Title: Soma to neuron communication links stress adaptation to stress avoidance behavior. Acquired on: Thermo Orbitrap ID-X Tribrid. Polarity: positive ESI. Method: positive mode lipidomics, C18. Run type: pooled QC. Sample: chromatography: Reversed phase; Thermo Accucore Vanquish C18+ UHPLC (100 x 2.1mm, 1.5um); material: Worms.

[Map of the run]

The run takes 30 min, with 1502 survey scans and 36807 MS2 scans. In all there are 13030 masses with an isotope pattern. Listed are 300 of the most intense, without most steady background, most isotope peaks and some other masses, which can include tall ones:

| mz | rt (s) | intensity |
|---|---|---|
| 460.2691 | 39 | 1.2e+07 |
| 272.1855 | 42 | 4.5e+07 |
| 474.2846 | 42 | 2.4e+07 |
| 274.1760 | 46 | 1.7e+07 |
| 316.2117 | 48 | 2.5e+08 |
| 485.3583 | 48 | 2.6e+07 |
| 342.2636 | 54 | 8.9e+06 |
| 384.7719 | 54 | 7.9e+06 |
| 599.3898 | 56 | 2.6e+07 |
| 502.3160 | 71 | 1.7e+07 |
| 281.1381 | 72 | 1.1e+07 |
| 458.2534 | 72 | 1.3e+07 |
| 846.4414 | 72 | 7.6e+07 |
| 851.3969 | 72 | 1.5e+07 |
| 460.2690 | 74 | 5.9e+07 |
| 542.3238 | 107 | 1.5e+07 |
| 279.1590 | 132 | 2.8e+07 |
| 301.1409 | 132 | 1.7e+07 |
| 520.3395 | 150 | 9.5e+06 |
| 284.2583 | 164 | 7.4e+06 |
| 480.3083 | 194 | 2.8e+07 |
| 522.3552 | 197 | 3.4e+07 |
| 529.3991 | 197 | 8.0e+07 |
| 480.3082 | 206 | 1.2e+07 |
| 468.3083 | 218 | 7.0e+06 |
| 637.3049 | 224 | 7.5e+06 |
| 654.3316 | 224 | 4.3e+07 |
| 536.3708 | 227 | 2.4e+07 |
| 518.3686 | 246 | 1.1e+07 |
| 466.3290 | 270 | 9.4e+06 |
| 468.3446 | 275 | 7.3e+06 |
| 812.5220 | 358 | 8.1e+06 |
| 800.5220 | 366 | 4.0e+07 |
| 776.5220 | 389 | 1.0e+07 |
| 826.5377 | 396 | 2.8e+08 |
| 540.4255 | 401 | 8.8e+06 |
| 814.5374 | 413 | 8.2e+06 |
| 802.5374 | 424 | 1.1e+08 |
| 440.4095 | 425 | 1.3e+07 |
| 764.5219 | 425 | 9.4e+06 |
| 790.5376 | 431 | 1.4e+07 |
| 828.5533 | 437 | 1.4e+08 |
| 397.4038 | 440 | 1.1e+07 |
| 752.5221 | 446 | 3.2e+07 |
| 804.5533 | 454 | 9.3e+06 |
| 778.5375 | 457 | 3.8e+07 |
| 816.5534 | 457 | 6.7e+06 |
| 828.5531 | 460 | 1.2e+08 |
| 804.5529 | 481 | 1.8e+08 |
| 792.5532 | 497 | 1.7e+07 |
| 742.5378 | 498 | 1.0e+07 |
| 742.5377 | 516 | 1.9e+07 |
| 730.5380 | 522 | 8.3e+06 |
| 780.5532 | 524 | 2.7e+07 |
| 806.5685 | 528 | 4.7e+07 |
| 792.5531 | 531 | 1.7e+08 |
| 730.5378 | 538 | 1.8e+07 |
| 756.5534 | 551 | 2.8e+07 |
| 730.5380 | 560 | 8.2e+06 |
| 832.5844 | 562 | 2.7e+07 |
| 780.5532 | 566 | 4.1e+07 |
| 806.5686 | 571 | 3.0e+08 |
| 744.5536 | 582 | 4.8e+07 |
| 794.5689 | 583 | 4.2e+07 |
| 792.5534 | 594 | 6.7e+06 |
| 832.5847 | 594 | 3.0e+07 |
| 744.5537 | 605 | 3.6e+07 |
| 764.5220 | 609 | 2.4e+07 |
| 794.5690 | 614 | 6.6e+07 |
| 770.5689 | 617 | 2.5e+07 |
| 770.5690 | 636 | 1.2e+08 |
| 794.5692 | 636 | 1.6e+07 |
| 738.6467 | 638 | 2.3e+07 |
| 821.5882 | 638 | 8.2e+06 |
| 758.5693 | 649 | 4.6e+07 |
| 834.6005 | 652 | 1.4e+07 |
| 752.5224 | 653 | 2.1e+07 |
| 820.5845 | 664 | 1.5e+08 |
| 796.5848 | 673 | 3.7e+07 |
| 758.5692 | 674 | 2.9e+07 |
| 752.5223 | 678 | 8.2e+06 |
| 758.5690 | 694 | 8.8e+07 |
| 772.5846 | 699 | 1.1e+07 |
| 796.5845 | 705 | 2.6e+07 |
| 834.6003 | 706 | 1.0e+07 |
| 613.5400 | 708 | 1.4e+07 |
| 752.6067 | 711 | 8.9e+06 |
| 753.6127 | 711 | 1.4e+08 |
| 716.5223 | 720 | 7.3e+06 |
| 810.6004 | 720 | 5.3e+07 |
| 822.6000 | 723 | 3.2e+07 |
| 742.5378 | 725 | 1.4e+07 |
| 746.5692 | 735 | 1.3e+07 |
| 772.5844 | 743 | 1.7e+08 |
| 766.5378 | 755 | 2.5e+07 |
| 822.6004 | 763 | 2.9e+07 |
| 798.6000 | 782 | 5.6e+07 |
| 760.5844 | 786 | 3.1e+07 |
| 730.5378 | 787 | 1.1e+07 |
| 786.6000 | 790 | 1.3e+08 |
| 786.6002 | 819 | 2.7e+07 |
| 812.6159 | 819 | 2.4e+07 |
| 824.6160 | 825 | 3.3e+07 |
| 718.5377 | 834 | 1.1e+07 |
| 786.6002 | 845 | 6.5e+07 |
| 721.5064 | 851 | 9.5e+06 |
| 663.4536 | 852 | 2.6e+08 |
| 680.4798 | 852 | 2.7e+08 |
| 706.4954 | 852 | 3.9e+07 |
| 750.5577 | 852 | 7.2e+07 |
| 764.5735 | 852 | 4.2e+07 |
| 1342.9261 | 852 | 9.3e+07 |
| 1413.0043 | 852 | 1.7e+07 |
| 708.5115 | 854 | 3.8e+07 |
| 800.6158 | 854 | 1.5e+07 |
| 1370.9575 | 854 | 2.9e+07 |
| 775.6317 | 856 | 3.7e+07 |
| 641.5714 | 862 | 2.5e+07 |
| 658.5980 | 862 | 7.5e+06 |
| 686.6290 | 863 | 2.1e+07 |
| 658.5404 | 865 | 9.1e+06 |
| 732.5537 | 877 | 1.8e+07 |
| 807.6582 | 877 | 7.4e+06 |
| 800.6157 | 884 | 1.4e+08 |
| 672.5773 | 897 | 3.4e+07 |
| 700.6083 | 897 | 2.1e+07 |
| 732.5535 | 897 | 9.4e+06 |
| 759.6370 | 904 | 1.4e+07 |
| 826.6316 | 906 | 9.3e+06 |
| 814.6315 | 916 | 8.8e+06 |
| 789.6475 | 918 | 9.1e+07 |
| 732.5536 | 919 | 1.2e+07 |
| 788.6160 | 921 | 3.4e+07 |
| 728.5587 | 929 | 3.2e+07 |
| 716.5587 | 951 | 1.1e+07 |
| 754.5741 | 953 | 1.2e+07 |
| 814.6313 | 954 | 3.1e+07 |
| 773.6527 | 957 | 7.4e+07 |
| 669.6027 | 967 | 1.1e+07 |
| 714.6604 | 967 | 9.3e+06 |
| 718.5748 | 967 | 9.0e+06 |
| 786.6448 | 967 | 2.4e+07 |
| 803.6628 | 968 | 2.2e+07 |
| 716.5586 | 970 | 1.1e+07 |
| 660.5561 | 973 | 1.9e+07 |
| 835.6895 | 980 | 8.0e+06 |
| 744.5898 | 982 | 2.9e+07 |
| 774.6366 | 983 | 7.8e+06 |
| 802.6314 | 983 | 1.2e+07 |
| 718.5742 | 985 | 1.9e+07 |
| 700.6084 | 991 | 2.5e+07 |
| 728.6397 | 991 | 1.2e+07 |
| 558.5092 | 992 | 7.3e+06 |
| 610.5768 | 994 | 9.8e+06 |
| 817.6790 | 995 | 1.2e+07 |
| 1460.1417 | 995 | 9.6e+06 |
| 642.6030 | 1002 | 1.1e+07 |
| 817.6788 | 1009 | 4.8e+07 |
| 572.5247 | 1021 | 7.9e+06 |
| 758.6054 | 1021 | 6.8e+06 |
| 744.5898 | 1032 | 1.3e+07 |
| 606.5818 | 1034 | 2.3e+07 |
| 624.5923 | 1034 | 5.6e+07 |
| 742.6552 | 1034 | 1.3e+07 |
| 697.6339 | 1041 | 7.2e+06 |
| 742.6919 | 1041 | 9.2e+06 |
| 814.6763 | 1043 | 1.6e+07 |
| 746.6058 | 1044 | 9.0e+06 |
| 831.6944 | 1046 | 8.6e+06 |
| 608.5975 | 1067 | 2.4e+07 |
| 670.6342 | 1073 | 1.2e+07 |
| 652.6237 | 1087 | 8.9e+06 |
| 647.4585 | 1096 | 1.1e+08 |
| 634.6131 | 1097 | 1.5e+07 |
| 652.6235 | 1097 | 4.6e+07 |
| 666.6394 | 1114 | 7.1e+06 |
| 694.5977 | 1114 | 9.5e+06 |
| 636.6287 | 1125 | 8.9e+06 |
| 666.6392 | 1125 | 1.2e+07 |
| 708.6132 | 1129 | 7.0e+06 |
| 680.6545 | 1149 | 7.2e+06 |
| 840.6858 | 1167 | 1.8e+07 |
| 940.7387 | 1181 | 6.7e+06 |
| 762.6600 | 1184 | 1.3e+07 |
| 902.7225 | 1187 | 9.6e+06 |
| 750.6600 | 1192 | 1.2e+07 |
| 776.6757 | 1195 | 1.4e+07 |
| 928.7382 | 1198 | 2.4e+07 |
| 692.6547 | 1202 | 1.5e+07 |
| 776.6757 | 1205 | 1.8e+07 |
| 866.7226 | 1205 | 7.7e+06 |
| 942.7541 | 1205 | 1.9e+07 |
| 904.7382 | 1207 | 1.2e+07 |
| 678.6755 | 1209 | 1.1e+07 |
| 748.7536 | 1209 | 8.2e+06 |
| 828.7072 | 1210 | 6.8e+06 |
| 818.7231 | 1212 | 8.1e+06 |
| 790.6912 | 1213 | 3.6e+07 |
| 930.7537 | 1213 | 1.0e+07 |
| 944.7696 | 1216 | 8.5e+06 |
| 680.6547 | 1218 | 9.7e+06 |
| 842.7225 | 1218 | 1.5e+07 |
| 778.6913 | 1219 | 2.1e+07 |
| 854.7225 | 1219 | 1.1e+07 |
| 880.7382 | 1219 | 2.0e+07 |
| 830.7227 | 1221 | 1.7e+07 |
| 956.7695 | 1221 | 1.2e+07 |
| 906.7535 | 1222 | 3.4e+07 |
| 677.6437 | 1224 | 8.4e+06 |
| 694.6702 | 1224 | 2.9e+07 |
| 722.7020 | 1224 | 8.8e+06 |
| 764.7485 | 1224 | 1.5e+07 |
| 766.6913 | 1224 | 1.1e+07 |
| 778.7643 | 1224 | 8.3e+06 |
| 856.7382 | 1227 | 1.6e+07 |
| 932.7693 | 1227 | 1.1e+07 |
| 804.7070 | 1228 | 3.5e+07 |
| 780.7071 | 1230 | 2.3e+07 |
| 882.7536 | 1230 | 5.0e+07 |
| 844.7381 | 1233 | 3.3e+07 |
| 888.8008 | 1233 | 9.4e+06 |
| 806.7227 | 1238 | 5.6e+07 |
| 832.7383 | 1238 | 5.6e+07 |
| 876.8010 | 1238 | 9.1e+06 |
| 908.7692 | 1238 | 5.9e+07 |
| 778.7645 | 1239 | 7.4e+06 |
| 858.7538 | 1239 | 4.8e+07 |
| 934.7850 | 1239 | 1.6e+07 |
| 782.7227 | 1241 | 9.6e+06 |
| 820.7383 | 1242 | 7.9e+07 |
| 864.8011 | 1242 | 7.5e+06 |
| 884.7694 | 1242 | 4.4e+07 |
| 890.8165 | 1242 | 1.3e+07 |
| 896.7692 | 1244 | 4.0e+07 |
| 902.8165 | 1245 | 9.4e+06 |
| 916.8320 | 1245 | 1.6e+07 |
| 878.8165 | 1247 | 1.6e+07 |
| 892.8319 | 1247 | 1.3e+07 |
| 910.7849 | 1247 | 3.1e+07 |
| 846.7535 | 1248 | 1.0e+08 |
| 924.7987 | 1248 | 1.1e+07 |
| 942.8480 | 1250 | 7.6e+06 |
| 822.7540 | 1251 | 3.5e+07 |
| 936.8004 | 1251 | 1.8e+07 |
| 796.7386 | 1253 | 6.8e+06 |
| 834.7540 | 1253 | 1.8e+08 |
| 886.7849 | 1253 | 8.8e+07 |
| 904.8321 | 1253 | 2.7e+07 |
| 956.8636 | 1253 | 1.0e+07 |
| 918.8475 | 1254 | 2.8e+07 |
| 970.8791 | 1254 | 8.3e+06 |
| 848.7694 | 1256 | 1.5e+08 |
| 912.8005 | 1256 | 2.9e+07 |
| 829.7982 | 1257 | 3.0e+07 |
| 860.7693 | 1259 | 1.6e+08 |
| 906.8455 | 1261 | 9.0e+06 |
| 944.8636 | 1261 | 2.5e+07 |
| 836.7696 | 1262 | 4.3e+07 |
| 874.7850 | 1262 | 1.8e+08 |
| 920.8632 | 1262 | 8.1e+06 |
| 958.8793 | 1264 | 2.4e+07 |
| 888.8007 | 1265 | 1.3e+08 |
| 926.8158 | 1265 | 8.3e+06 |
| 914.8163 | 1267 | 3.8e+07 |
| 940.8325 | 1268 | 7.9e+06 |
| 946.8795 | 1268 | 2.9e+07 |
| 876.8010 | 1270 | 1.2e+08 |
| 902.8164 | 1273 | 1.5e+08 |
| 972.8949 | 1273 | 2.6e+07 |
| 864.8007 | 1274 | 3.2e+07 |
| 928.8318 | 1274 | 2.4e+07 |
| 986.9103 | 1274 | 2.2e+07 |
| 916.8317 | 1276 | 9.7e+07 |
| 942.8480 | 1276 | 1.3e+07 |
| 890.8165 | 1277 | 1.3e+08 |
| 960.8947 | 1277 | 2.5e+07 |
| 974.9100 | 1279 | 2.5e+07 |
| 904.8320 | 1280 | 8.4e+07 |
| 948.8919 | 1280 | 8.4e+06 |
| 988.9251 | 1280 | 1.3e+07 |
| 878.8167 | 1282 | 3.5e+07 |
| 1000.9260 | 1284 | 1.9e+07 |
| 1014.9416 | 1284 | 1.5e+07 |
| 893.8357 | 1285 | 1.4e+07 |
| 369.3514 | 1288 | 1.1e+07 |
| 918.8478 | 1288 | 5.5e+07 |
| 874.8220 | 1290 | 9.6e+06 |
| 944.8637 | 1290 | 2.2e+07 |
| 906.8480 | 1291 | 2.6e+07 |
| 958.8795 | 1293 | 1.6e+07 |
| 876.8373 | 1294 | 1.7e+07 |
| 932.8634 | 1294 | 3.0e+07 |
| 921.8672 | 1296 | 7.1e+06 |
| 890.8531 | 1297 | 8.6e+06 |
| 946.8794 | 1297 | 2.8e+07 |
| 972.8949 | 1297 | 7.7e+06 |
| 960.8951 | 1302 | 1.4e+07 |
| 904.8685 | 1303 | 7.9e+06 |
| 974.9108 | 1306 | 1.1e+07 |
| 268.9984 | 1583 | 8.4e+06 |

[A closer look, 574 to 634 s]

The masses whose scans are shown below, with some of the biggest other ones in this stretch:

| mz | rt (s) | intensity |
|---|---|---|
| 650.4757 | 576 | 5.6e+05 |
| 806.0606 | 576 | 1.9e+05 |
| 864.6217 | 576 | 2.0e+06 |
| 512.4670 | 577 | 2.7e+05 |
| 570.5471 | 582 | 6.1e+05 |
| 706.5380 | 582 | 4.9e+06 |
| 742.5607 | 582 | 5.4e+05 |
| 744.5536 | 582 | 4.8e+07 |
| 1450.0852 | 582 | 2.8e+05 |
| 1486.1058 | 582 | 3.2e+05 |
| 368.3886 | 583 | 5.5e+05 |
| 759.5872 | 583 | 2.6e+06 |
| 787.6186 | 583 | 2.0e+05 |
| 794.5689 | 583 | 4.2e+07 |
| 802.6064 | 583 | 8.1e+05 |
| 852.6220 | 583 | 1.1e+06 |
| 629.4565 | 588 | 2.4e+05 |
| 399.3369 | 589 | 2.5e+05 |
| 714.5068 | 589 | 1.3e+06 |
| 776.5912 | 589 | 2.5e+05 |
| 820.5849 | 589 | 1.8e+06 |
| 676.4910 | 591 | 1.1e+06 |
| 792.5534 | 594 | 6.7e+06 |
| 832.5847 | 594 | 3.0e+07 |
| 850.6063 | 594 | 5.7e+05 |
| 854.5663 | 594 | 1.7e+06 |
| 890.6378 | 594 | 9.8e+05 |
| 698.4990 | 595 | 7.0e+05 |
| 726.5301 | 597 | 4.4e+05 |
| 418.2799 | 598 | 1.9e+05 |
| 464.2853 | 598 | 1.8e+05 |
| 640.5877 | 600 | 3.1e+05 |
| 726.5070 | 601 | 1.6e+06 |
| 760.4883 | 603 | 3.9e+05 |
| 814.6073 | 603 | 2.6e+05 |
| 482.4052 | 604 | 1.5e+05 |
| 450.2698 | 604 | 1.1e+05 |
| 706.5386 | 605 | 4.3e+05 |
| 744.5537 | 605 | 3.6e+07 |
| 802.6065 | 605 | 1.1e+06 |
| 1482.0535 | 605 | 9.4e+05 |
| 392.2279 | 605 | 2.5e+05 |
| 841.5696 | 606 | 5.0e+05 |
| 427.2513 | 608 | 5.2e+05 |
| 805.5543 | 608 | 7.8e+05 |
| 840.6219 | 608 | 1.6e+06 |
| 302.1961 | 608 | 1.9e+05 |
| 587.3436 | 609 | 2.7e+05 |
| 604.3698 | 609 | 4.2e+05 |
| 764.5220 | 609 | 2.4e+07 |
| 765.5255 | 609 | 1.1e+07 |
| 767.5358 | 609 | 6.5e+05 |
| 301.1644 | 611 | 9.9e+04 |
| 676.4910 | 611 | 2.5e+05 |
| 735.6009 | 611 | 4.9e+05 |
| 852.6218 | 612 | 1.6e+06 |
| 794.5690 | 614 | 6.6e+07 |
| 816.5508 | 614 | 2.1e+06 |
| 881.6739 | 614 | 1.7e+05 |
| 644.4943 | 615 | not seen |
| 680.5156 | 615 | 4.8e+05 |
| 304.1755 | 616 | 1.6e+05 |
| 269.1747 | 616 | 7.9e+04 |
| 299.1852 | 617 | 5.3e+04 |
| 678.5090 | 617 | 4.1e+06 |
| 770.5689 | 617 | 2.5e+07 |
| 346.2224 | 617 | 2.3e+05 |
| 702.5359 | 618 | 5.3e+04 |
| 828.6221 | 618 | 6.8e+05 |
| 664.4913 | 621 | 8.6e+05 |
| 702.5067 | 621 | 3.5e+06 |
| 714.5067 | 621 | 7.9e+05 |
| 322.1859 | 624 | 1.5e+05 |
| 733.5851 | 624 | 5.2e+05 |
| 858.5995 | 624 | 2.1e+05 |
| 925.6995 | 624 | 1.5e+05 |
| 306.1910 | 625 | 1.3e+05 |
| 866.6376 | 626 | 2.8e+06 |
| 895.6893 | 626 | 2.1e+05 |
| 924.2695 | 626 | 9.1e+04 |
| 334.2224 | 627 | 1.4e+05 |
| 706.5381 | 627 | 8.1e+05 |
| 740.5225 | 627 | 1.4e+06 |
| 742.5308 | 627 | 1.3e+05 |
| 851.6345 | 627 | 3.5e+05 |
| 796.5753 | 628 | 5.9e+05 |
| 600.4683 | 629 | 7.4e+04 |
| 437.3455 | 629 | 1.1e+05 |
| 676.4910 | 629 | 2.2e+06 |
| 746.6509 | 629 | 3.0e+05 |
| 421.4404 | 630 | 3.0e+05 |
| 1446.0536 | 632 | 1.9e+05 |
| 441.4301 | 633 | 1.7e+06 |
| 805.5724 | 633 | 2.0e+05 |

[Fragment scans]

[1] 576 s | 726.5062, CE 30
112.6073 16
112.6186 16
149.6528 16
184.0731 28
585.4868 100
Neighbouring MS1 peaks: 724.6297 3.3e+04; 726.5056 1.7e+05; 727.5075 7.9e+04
The ion is C40H73NO8P+. Class: Glycerophospholipids.
Fragment ions:
  184.0731 C5H15NO4P+
  585.4868 C38H65O4+

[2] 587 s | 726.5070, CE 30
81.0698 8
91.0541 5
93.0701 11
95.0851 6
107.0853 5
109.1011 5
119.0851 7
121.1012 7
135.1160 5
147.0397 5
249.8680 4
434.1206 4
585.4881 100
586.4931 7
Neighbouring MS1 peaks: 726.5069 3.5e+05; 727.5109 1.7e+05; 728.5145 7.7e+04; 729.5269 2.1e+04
PE 35:4, C40H72NO8P, [M+H]+; phosphatidylethanolamine by its class-specific fragments.
Fragment ions:
  81.0698 C6H9+
  91.0541 C7H7+
  93.0701 C7H9+
  95.0851 C7H11+
  107.0853 C8H11+
  109.1011 C8H13+
  119.0851 C9H11+
  121.1012 C9H13+
  135.1160 C10H15+
  585.4881 C38H65O4+

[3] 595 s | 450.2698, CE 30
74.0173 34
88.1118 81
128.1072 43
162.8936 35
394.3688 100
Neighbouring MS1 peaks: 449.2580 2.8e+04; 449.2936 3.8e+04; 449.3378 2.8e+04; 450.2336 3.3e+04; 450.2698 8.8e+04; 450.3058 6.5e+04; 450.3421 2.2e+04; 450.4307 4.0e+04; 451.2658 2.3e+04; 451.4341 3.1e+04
Best ion formula, uncertain: C21H40NO9+. May be an in-source fragment. Much of the strong signal is not assigned to this ion. The spectrum may be mixed.

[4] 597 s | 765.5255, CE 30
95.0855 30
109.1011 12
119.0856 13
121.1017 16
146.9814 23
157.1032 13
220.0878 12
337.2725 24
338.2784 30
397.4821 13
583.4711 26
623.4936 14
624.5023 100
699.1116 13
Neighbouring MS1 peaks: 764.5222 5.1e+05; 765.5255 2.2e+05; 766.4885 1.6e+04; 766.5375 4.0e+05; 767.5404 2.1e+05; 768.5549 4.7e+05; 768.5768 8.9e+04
[M+H]+ of PE 38:6, C43H74NO8P. The selected precursor is its M+1 isotope peak.

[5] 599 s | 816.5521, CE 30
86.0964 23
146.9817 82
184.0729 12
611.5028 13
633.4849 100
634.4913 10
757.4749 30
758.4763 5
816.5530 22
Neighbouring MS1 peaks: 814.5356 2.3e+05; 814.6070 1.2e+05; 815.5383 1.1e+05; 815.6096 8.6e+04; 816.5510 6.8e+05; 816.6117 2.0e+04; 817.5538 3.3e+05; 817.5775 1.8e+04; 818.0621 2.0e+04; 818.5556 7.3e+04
Likely formula C45H80NO8P ([M+Na]+, ion C45H80NNaO8P+). Class: Glycerophospholipids.
Fragment ions:
  86.0964 C5H12N+
  146.9817 C2H5NaO4P+
  611.5028 C40H67O4+
  634.4913 C36H70NNaO4P+
  757.4749 C42H71NaO8P+ loss of C3H9N
  816.5530 C45H80NNaO8P+ (precursor)

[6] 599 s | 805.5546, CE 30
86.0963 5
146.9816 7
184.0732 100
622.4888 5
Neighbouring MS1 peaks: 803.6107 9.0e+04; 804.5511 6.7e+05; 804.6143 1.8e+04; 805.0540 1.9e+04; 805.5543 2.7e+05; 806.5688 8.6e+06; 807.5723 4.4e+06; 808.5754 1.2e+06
The ion is C44H80NNaO8P+. Class: Glycerophospholipids. The selected precursor is its M+1 isotope peak.

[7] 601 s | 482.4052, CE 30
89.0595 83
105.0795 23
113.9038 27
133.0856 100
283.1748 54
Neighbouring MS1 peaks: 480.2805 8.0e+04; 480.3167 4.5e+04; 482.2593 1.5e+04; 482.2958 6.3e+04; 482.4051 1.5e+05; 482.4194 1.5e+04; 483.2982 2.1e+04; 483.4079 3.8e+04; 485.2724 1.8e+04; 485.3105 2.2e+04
Likely formula C25H52O7 ([M+NH4]+, ion C25H56NO7+). Class: Organooxygen compounds. A better scan would help confirm this.
Ranked candidates for C25H52O7 [M+NH4]+:
  CCCCCCCCCCCCCOCCOCCOCCOCCOCCOCCO: 34%
  none of these: 66%
Fragment ions:
  283.1748 C12H27O7+

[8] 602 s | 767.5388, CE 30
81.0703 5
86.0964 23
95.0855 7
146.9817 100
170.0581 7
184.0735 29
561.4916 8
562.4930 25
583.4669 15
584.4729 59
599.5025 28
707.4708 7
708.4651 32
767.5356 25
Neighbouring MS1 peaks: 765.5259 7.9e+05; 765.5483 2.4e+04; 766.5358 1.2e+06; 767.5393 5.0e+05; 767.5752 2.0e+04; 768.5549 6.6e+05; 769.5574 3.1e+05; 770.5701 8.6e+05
Best ion formula, uncertain: C41H78NNaO8P+.

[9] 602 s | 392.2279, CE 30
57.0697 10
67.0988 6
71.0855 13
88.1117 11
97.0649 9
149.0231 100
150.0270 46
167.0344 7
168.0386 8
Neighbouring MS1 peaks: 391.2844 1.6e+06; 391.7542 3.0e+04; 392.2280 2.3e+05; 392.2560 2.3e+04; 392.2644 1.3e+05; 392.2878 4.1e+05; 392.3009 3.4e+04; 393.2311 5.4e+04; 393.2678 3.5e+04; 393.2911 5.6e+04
Best ion formula, uncertain: C18H34NO8+. Another ion of the same compound would help confirm this. The spectrum may be mixed.
Fragment ions:
  57.0697 C4H9+
  71.0855 C5H11+
  88.1117 C5H14N+
  97.0649 C6H9O+
  149.0231 C8H5O3+
  167.0344 C8H7O4+

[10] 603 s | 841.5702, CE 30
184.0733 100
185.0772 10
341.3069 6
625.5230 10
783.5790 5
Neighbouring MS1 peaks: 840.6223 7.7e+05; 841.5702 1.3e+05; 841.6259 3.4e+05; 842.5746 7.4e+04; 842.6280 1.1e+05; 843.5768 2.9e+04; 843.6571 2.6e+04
Best ion formula, uncertain: C45H82N2O10P+. The spectrum may be mixed.
Fragment ions:
  184.0733 C5H15NO4P+

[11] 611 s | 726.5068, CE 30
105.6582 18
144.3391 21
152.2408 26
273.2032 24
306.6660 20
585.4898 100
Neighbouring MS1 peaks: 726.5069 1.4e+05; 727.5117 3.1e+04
Best ion formula, uncertain: C40H73NO8P+. Much of the strong signal is not assigned to this ion.

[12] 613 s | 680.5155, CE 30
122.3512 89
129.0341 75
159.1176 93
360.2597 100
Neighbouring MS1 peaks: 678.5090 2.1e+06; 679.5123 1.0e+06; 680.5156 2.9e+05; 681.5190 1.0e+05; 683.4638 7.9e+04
Best ion formula, uncertain: C43H68NO5+. The selected precursor is its M+2 isotope peak.

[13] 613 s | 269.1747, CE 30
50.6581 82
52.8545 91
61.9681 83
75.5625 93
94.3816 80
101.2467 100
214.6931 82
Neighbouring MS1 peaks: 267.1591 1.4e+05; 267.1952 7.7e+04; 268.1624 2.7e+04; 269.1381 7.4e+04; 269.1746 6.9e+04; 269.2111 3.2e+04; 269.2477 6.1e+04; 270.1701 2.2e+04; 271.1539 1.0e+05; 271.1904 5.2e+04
Best ion formula, uncertain: C15H25O4+. Another ion of the same compound would help confirm this. Much of the strong signal is not assigned to this ion. The spectrum may be mixed.

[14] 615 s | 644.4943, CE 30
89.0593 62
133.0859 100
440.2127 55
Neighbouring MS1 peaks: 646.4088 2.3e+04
Likely formula C32H66O11 ([M+NH4]+, ion C32H70NO11+). Class: Organooxygen compounds.
Ranked candidates for C32H66O11 [M+NH4]+:
  CCCCCCCCCCCCOCCOCCOCCOCCOCCOCCOCCOCCOCCOCCO: 35%
  none of these: 65%
Fragment ions:
  89.0593 C4H9O2+
  133.0859 C6H13O3+

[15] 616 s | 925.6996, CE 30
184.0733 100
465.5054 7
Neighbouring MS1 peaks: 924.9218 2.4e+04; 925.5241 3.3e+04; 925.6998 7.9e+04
Likely formula C52H94NO9P ([M+NH4]+, ion C52H98N2O9P+). A better scan would help confirm this.
Ranked candidates for C52H94NO9P [M+NH4]+:
  CCCCCCCCCCCCCCCC(=O)OCC(COP(=O)([O-])OCC[N+](C)(C)C)OC(=O)OC1CCC2(C)C(=CCC3C2CCC2(C)C(C(C)CCCC(C)C)CCC32)C1: 10%
  none of these: 90%
Fragment ions:
  184.0733 C5H15NO4P+

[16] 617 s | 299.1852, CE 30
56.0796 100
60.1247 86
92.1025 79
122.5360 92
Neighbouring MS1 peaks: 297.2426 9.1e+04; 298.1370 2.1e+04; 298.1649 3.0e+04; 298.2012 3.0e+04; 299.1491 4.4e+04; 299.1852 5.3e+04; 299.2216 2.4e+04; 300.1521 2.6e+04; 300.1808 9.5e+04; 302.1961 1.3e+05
Best ion formula, uncertain: C16H27O5+. Another ion of the same compound would help confirm this. Much of the strong signal is not assigned to this ion. The spectrum may be mixed.

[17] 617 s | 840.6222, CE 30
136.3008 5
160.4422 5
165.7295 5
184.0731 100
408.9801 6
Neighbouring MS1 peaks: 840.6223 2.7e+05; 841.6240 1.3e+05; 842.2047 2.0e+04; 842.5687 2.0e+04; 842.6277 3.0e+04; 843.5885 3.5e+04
Best ion formula, uncertain: C46H87N3O8P+. Another ion of the same compound would help confirm this.
Fragment ions:
  184.0731 C5H15NO4P+

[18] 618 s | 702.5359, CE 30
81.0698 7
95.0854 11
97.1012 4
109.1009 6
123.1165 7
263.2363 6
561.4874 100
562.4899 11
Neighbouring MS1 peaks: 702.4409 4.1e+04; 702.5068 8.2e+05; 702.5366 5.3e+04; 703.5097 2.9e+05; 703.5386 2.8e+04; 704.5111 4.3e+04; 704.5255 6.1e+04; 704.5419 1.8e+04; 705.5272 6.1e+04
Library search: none. No formula scored well. Fragments with one fitting formula: 123.1165 C9H15+, 109.1009 C8H13+, 95.0854 C7H11+, 81.0698 C6H9+. The spectrum may be mixed.

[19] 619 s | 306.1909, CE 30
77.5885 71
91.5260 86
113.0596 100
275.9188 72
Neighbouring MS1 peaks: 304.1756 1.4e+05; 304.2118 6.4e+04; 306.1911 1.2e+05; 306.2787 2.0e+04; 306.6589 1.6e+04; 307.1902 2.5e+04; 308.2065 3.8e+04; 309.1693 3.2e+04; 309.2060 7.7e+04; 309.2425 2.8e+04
Best ion formula, uncertain: C14H28NO6+. A better scan would help confirm this. Much of the strong signal is not assigned to this ion.

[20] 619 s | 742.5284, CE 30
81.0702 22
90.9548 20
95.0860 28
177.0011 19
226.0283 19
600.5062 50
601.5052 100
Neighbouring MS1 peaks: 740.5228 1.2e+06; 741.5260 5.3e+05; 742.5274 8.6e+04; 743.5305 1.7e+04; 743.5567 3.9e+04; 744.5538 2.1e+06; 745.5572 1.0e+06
A weak lead: PE 36:4, C41H74NO8P, [M+H]+. The selected precursor is its M+2 isotope peak.

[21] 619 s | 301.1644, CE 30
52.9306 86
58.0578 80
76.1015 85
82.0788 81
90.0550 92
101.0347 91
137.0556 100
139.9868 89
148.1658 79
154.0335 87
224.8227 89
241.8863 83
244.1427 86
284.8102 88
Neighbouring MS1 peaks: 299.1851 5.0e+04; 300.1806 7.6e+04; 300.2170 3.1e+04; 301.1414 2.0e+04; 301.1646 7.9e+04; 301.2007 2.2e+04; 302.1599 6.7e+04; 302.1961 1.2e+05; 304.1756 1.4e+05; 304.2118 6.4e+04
Best ion formula, uncertain: C15H25O6+. Another ion of the same compound would help confirm this. Much of the strong signal is not assigned to this ion.

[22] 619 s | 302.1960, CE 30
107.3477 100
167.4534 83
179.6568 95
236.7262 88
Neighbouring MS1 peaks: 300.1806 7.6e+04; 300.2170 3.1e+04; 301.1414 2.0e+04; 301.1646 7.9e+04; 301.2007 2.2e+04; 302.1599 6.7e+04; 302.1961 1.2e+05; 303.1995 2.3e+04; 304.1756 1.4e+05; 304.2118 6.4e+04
Best ion formula, uncertain: C15H28NO5+. A better scan would help confirm this. Much of the strong signal is not assigned to this ion.

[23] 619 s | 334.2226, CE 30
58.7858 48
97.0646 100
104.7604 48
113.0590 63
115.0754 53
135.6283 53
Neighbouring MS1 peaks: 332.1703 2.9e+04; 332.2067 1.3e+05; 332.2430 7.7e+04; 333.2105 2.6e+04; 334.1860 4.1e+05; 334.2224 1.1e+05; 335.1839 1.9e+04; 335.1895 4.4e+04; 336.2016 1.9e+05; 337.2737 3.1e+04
The ion is C16H32NO6+. A better scan would help confirm this. The spectrum may be mixed.
Fragment ions:
  97.0646 C6H9O+
  113.0590 C6H9O2+
  115.0754 C6H11O2+

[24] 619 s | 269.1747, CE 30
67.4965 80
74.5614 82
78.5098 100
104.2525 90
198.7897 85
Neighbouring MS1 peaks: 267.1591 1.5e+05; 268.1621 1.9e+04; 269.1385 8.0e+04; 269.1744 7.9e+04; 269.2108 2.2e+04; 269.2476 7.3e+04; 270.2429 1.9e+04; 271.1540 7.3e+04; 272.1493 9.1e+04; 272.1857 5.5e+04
Best ion formula, uncertain: C15H25O4+. A better scan would help confirm this. Much of the strong signal is not assigned to this ion. The spectrum may be mixed.

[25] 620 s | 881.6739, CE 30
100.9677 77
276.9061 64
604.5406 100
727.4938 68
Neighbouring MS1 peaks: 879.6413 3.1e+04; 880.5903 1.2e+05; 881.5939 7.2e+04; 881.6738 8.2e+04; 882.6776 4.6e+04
Best ion formula, uncertain: C50H94N2O8P+. A better scan would help confirm this. Much of the strong signal is not assigned to this ion.

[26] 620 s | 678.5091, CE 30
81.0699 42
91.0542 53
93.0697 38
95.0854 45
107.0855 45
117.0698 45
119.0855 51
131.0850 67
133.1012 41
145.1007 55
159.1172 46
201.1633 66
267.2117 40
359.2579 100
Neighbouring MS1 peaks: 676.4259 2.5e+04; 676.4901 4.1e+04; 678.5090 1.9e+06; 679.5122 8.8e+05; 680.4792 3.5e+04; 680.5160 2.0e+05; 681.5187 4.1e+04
Best ion formula, uncertain: C43H68NO5+.
Fragment ions:
  81.0699 C6H9+
  91.0542 C7H7+
  93.0697 C7H9+
  95.0854 C7H11+
  107.0855 C8H11+
  117.0698 C9H9+
  119.0855 C9H11+
  131.0850 C10H11+
  133.1012 C10H13+
  145.1007 C11H13+
  159.1172 C12H15+
  201.1633 C15H21+
  359.2579 C23H35O3+

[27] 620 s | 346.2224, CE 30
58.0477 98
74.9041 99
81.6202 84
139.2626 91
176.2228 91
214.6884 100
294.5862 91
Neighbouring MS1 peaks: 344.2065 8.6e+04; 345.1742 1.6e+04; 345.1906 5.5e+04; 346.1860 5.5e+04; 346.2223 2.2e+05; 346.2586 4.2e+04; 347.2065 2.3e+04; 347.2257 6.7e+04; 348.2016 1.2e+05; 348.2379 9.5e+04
Best ion formula, uncertain: C17H32NO6+. A better scan would help confirm this. Much of the strong signal is not assigned to this ion.

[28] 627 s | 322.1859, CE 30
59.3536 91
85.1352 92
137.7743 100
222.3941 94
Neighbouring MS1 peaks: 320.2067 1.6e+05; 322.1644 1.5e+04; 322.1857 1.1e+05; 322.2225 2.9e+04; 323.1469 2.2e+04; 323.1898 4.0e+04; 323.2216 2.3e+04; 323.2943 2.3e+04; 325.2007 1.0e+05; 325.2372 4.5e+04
The ion is C14H28NO7+. A better scan would help confirm this. Much of the strong signal is not assigned to this ion.

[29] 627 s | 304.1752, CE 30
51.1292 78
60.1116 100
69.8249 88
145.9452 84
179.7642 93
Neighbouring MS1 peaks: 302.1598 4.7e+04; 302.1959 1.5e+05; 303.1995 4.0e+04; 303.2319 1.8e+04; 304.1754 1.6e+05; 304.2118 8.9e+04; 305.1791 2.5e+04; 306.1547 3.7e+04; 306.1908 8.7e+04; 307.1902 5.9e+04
Best ion formula, uncertain: C14H26NO6+. Another ion of the same compound would help confirm this. Much of the strong signal is not assigned to this ion.

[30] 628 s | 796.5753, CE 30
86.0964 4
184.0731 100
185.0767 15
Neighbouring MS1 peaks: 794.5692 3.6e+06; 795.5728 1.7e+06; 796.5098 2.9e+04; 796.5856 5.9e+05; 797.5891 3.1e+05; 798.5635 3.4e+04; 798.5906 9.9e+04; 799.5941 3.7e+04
Best ion formula, uncertain: C45H81NO8P+.

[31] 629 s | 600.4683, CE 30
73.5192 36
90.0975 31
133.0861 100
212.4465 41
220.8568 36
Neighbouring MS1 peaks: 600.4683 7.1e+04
[M+NH4]+ of C30H62O10; a weak lead is Polidocanol, CCCCCCCCCCCCOCCOCCOCCOCCOCCOCCOCCOCCOCCO or something close to it. Much of the strong signal is not assigned to this ion.

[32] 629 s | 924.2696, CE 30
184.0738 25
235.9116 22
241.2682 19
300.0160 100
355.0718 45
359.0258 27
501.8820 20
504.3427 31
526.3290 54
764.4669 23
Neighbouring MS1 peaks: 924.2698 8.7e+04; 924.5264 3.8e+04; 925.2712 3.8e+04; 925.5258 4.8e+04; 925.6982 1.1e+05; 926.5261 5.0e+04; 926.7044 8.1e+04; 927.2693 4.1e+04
Likely siloxane background ion.

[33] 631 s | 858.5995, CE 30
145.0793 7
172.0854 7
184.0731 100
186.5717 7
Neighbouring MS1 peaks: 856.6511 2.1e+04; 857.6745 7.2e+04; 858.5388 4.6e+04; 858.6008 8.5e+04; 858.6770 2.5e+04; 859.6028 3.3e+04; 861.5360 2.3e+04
Likely formula C50H84NO8P ([M+H]+, ion C50H85NO8P+).
Fragment ions:
  184.0731 C5H15NO4P+

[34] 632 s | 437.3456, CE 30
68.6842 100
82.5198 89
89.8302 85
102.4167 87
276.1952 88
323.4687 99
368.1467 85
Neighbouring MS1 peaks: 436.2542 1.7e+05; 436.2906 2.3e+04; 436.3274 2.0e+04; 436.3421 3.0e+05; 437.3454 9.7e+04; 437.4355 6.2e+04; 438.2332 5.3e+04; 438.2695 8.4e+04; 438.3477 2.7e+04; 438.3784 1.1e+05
Best ion formula, uncertain: C26H46NO4+. The selected precursor is its M+1 isotope peak. The spectrum may be mixed.

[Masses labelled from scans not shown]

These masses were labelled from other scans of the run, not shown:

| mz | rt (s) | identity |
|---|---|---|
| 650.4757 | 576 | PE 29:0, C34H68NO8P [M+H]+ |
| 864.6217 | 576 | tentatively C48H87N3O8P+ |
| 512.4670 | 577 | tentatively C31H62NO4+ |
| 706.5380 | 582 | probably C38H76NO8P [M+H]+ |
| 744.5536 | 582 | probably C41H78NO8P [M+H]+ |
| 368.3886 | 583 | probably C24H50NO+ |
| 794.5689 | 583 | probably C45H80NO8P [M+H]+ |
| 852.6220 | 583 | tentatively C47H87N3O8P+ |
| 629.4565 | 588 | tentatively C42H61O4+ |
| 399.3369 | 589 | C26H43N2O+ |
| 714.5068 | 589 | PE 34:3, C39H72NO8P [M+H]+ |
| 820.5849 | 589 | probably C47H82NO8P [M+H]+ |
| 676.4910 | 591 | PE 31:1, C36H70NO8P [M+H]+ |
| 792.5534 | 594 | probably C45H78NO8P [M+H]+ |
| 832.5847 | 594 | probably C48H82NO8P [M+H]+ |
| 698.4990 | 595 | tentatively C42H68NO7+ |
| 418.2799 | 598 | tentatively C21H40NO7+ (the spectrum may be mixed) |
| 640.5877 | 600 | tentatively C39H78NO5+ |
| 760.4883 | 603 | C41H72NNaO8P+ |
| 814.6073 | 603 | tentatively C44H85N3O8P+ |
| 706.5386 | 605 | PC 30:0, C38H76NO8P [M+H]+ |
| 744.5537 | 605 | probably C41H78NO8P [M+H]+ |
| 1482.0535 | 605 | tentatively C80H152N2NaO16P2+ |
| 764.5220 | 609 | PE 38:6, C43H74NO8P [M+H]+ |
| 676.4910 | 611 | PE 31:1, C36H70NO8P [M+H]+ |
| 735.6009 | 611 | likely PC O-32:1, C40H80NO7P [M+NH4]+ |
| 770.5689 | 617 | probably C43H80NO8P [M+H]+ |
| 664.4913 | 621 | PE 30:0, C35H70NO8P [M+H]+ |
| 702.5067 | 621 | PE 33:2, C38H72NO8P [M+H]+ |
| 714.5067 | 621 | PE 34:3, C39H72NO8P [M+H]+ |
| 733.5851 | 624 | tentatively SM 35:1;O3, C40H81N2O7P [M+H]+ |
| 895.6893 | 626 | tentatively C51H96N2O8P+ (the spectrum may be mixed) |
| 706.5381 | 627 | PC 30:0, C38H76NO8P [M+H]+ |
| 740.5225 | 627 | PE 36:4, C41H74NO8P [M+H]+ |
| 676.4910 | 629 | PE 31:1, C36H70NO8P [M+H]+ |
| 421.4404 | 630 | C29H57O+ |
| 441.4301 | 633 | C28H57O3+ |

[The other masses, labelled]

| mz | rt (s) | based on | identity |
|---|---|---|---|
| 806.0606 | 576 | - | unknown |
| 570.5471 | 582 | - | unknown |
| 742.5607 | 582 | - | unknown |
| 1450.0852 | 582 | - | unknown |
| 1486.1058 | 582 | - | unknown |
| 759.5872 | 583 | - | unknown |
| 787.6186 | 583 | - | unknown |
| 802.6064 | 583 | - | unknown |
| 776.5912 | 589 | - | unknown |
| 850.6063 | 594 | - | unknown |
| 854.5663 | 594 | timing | probably [M+Na]+ of the molecule that gives 832.5847 (C48H82NO8P) |
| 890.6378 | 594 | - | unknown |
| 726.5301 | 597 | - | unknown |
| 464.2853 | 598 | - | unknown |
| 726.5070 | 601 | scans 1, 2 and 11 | PE 35:4, C40H72NO8P [M+H]+ |
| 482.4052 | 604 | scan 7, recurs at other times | probably C25H52O7 [M+NH4]+ (perhaps background, or a peak's tail) |
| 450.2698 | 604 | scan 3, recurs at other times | tentatively C21H40NO9+ (the spectrum may be mixed) (perhaps background, or a peak's tail) |
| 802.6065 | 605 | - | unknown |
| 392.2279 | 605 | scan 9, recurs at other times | tentatively C18H34NO8+ (the spectrum may be mixed) (perhaps background, or a peak's tail) |
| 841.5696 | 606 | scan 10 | tentatively C45H82N2O10P+ (the spectrum may be mixed) |
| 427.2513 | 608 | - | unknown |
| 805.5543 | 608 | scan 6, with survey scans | probably an isotope peak of 804.5509 |
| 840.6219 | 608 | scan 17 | tentatively C46H87N3O8P+ |
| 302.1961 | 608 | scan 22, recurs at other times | tentatively C15H28NO5+ (the spectrum may be mixed) (perhaps background, or a peak's tail) |
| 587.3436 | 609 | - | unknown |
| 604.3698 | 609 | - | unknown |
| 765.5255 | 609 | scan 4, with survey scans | probably an isotope peak of 764.5220 |
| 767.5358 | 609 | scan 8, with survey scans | probably an isotope peak of 764.5220 |
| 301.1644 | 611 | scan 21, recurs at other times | tentatively C15H25O6+ (the spectrum may be mixed) (perhaps background, or a peak's tail) |
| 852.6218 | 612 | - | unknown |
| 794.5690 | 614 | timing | probably [M+H]+ of the molecule that gives 816.5508 (C45H80NO8P) |
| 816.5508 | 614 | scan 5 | probably C45H80NO8P [M+Na]+ |
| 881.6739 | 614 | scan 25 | tentatively C50H94N2O8P+ (the spectrum may be mixed) |
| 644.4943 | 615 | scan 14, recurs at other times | probably C32H66O11 [M+NH4]+ (not in the survey scan, so doubtful) (perhaps background, or a peak's tail) |
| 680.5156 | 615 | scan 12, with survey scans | probably an isotope peak of 678.5090 |
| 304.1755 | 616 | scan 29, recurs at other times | tentatively C14H26NO6+ (the spectrum may be mixed) (perhaps background, or a peak's tail) |
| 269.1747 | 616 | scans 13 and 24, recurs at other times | tentatively C15H25O4+ (the spectrum may be mixed) (perhaps background, or a peak's tail) |
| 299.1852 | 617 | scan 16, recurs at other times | tentatively C16H27O5+ (the spectrum may be mixed) (perhaps background, or a peak's tail) |
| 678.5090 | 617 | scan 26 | tentatively C43H68NO5+ |
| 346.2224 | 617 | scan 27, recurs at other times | tentatively C17H32NO6+ (the spectrum may be mixed) (perhaps background, or a peak's tail) |
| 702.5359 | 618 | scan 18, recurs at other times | unknown (perhaps background, or a peak's tail) |
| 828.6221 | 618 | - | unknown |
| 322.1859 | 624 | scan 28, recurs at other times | probably C14H28NO7+ (the spectrum may be mixed) (perhaps background, or a peak's tail) |
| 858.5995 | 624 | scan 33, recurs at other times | probably C50H84NO8P [M+H]+ (perhaps background, or a peak's tail) |
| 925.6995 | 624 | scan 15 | probably C52H94NO9P [M+NH4]+ |
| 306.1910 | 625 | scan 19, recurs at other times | tentatively C14H28NO6+ (the spectrum may be mixed) (perhaps background, or a peak's tail) |
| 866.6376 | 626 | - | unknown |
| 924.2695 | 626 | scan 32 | probably a siloxane background ion |
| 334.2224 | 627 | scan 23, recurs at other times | probably C16H32NO6+ (the spectrum may be mixed) (perhaps background, or a peak's tail) |
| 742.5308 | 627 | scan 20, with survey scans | probably an isotope peak of 740.5225 |
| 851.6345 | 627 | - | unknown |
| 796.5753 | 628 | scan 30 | perhaps an isotope peak of C45H81NO8P+ |
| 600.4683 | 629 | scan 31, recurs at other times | tentatively Polidocanol or an isomer, C30H62O10 [M+NH4]+ (the spectrum may be mixed), usually a lab contaminant (perhaps background, or a peak's tail) |
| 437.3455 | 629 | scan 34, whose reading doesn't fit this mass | unknown |
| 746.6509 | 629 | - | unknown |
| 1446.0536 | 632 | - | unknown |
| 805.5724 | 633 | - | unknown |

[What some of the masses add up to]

- At 594 s, 2 masses probably come from one molecule, C48H82NO8P: 832.5847 [M+H]+ and 854.5663 [M+Na]+.
- At 614 s, 2 masses probably come from one molecule, C45H80NO8P: 816.5508 [M+Na]+ and 794.5690 [M+H]+.